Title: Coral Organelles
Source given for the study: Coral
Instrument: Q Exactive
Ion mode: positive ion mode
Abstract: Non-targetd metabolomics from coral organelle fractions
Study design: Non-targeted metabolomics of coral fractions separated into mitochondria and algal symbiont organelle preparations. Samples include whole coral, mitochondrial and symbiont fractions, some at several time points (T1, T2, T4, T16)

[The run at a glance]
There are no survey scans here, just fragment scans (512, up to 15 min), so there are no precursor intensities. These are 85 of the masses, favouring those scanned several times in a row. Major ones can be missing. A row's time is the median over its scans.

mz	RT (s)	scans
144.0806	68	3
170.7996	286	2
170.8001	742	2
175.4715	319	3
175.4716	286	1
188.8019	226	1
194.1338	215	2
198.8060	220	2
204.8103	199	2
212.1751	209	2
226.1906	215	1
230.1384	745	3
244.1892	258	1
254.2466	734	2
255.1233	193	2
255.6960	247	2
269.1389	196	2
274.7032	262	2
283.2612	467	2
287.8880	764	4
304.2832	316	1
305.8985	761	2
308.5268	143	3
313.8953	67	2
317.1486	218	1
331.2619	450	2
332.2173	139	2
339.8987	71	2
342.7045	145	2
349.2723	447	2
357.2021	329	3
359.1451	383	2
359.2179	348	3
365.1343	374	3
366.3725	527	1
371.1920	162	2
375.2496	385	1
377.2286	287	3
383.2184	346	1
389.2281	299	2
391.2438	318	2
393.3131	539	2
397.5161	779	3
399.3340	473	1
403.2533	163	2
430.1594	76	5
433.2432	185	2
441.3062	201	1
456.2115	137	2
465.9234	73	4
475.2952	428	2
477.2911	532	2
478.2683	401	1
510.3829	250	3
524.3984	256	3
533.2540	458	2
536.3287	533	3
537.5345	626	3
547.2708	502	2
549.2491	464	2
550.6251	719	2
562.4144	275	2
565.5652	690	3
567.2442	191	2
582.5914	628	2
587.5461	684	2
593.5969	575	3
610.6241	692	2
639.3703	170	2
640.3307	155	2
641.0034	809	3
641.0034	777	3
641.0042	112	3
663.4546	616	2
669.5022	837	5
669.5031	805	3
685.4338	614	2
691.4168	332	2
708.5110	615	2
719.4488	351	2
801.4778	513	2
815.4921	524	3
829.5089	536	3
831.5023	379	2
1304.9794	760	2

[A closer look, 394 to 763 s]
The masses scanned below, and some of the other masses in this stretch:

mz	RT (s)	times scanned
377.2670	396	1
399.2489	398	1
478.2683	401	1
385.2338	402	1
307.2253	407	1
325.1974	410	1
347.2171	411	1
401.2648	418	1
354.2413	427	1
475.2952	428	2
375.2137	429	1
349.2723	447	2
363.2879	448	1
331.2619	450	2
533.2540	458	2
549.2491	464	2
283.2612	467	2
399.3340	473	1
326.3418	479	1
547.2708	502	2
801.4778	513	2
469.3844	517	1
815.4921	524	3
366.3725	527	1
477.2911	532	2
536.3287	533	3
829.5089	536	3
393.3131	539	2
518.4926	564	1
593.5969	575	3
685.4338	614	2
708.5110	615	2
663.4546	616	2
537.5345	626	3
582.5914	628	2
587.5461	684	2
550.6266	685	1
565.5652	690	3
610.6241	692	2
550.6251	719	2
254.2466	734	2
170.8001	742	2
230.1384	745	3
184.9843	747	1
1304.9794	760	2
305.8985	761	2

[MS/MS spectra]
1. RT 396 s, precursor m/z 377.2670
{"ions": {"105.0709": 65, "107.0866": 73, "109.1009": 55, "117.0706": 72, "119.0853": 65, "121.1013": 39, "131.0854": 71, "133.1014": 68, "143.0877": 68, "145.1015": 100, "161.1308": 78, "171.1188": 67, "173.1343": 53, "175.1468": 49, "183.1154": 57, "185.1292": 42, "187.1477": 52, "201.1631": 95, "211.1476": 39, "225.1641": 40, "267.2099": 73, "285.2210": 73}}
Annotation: Likely the lipid MG 20:5 (C23H36O4, [M+H]+). Estimated probability 0.78.
Peak formulas, by exact mass:
  285.2210 C20H29O+ (loss of C3H8O3)
  267.2099 C20H27+
  201.1631 C15H21+
  187.1477 C14H19+
  145.1015 C11H13+
  133.1014 C10H13+
  131.0854 C10H11+
  121.1013 C9H13+
  119.0853 C9H11+
  117.0706 C9H9+
  109.1009 C8H13+
  105.0709 C8H9+

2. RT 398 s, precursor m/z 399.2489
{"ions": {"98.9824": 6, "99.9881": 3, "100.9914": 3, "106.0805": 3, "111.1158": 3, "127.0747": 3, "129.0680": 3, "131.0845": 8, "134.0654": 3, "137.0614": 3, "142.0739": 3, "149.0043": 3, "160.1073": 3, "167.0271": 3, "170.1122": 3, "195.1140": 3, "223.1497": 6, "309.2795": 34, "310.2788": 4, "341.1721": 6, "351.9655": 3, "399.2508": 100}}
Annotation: Elutes with scan 1, and the two masses fit one molecule, C23H36O4, as [M+H]+ there and [M+Na]+ here. That would make the ion C23H36NaO4+.

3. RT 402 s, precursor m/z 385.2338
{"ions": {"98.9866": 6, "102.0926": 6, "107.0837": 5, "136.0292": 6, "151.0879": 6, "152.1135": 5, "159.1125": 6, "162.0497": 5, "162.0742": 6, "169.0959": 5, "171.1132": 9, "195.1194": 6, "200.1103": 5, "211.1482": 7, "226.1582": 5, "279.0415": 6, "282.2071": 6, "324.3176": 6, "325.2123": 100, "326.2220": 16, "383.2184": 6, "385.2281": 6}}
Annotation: Neutral losses: C2H4O2 to 325.2123. By mass alone: 171.1132 C8H15N2O2+. No formula scored well. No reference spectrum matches.

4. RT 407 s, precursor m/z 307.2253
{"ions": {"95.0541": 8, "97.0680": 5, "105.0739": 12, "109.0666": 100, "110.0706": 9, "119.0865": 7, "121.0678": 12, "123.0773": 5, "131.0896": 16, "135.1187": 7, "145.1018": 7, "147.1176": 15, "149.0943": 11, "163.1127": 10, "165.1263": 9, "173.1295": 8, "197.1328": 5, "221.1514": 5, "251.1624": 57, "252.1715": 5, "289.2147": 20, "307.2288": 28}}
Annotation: Neutral losses: H2O to 289.2147, C4H8 to 251.1624. No formula scored well. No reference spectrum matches.

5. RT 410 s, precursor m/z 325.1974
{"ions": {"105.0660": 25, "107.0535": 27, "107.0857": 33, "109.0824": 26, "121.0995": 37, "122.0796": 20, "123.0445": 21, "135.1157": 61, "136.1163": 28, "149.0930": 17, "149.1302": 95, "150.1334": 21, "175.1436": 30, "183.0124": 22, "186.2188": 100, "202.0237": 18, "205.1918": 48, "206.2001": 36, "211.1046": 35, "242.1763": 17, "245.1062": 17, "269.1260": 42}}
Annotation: By mass alone: 123.0445 C7H7O2+, 107.0857 C8H11+, 105.0660 C3H9N2O2+. No formula scored well. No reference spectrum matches.

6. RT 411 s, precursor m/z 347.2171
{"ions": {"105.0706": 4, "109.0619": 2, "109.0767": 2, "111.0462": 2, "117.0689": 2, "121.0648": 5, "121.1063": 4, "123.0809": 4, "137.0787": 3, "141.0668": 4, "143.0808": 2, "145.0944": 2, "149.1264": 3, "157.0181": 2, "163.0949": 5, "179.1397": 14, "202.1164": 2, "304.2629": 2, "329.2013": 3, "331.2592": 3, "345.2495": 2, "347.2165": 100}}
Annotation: By mass alone: 123.0809 C8H11O+, 121.0648 C8H9O+, 109.0767 C6H9N2+, 105.0706 C8H9+. No formula scored well. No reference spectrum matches.

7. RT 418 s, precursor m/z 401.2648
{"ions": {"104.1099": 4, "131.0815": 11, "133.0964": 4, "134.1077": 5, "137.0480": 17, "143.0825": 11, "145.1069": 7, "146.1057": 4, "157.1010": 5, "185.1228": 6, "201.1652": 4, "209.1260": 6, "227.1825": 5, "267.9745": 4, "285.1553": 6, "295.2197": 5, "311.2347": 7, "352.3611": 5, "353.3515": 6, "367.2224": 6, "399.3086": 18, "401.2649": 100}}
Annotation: Tentative composition C23H38NaO4+. This ion alone may not settle the call.

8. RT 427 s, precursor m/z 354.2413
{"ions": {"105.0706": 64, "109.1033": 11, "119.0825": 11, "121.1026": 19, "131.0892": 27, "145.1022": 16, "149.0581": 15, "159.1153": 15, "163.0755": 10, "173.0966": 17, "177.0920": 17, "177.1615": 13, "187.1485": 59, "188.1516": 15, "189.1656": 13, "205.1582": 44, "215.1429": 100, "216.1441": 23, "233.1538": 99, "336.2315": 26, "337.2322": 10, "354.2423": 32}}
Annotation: Tentative composition C23H32NO2+. Estimated probability 0.79.
Peak formulas, by exact mass:
  354.2423 precursor
  336.2315 C23H30NO+ (loss of H2O)
  233.1538 C15H21O2+
  215.1429 C15H19O+
  205.1582 C14H21O+
  187.1485 C14H19+
  177.0920 C11H13O2+
  173.0966 C12H13O+
  163.0755 C10H11O2+
  145.1022 C11H13+
  105.0706 C8H9+

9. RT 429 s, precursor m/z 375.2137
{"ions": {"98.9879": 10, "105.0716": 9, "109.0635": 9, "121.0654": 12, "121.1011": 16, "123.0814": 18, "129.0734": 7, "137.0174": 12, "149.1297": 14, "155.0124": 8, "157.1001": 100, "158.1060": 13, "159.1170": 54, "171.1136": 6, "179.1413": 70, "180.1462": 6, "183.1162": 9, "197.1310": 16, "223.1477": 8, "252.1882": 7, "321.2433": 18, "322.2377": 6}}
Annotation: Tentative composition C20H32NaO5+. This scan alone may not settle the call. Estimated probability 0.69.
Peak formulas, by exact mass:
  223.1477 C17H19+
  183.1162 C14H15+
  179.1413 C10H20NaO+
  159.1170 C12H15+
  123.0814 C8H11O+
  121.1011 C9H13+
  121.0654 C8H9O+

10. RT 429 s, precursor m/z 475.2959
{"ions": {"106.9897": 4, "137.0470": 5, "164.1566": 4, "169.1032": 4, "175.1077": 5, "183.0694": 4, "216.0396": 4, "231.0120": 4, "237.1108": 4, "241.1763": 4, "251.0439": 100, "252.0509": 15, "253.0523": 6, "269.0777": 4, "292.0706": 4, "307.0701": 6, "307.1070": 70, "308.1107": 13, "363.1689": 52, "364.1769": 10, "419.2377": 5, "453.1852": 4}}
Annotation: The ion is C28H44O4P+. This scan alone may not settle the call.

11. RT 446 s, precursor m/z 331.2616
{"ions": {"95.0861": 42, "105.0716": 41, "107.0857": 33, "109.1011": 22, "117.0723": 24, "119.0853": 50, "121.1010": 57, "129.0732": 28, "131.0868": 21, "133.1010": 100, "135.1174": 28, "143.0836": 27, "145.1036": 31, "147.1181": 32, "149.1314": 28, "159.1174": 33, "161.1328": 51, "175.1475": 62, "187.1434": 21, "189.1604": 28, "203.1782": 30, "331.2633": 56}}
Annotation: The ion is C22H35O2+.

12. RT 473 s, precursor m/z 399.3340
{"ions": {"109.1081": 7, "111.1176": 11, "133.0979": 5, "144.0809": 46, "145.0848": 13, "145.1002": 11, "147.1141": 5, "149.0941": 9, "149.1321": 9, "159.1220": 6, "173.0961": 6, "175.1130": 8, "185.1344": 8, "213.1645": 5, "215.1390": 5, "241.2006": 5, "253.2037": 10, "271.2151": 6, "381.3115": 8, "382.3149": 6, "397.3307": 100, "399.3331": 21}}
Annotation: By mass alone: 149.1321 C11H17+, 144.0809 C10H10N+, 133.0979 C5H13N2O2+. No formula scored well. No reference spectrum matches.

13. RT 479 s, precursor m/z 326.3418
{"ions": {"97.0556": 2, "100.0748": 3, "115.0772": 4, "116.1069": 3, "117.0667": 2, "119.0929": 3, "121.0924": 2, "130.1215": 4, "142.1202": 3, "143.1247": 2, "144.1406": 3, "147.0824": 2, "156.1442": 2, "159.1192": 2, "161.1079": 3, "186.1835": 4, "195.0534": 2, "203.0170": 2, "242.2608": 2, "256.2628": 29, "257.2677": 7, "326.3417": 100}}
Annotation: [M+H]+ of C21H43NO; probably amylamine-C16:0, CCCCCCCCCCCCCCCC(=O)NCCCCC or a near isomer. Estimated probability 0.73.
Structure candidates for C21H43NO [M+H]+, most likely first:
  0.13 amylamine-C16:0, CCCCCCCCCCCCCCCC(=O)NCCCCC
  0.04 N-(3-methylbutyl)hexadecanamide, CCCCCCCCCCCCCCCC(=O)NCCC(C)C
  0.83 not listed
Peak formulas, by exact mass:
  326.3417 precursor
  256.2628 C16H34NO+ (loss of C5H10)
  116.1069 C6H14NO+
  100.0748 C5H10NO+

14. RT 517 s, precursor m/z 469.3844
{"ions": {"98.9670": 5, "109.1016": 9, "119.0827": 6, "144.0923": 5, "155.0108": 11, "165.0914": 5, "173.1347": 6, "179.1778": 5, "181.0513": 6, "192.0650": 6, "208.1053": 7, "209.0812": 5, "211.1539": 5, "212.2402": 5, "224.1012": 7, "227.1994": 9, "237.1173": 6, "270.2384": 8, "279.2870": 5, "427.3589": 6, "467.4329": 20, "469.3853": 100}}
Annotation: By mass alone: 165.0914 C10H13O2+, 109.1016 C8H13+. No formula scored well. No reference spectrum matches.

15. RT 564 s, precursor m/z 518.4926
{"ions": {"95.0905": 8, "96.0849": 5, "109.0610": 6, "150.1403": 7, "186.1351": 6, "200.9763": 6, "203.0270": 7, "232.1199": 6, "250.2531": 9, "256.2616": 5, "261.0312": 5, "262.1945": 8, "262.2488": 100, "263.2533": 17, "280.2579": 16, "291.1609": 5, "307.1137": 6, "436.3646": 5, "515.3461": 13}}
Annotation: Tentative composition C34H64NO2+. This ion alone may not settle the call. Some main peaks are unassigned, so the spectrum may be mixed.

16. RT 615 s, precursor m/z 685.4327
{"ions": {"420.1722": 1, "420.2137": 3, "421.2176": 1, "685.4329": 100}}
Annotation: Tentative composition C42H63NaO4P+. This ion alone may not settle the call.

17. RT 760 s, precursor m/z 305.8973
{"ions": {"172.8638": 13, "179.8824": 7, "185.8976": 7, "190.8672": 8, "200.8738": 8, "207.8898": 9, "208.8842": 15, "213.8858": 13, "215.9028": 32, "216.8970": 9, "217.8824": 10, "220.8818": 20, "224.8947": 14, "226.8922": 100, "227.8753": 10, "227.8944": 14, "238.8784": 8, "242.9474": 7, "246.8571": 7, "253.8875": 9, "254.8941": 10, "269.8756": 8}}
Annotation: Reads as inorganic or metal-containing ion. Estimated probability 0.65.

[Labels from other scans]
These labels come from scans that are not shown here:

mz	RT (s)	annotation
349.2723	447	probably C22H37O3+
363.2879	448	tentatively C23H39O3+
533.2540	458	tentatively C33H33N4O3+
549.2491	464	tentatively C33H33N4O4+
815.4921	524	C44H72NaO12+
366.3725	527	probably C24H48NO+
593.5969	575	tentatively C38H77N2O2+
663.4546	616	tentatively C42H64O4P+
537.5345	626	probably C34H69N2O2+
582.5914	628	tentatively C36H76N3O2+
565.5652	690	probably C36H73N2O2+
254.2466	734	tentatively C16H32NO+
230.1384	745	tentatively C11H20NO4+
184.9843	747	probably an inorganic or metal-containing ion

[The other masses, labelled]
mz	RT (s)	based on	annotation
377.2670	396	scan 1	likely MG 20:5, C23H36O4 [M+H]+
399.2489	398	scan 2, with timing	probably [M+Na]+ of the molecule that gives 377.2670 (likely MG 20:5)
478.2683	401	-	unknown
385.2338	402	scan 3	unknown
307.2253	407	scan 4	unknown
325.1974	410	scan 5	unknown
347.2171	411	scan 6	unknown
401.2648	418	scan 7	tentatively C23H38NaO4+
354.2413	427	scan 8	tentatively C23H32NO2+
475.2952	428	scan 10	probably C28H44O4P+
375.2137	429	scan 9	tentatively C20H32NaO5+
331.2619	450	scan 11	probably C22H35O2+
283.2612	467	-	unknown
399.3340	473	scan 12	unknown
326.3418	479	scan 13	likely amylamine-C16:0 or an isomer, C21H43NO [M+H]+, usually a lab contaminant
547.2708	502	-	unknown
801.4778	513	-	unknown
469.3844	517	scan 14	unknown
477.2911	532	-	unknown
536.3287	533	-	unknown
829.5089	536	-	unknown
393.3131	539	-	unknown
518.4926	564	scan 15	tentatively C34H64NO2+ (the spectrum may be mixed)
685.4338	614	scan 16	tentatively C42H63NaO4P+
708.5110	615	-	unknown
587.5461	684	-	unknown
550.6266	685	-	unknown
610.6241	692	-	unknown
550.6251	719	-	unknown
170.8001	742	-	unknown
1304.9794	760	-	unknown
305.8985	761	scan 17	probably an inorganic or metal-containing ion

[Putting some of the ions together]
- At 396 s, 2 masses probably come from one molecule, likely MG 20:5 (C23H36O4): 377.2670 [M+H]+ and 399.2489 [M+Na]+.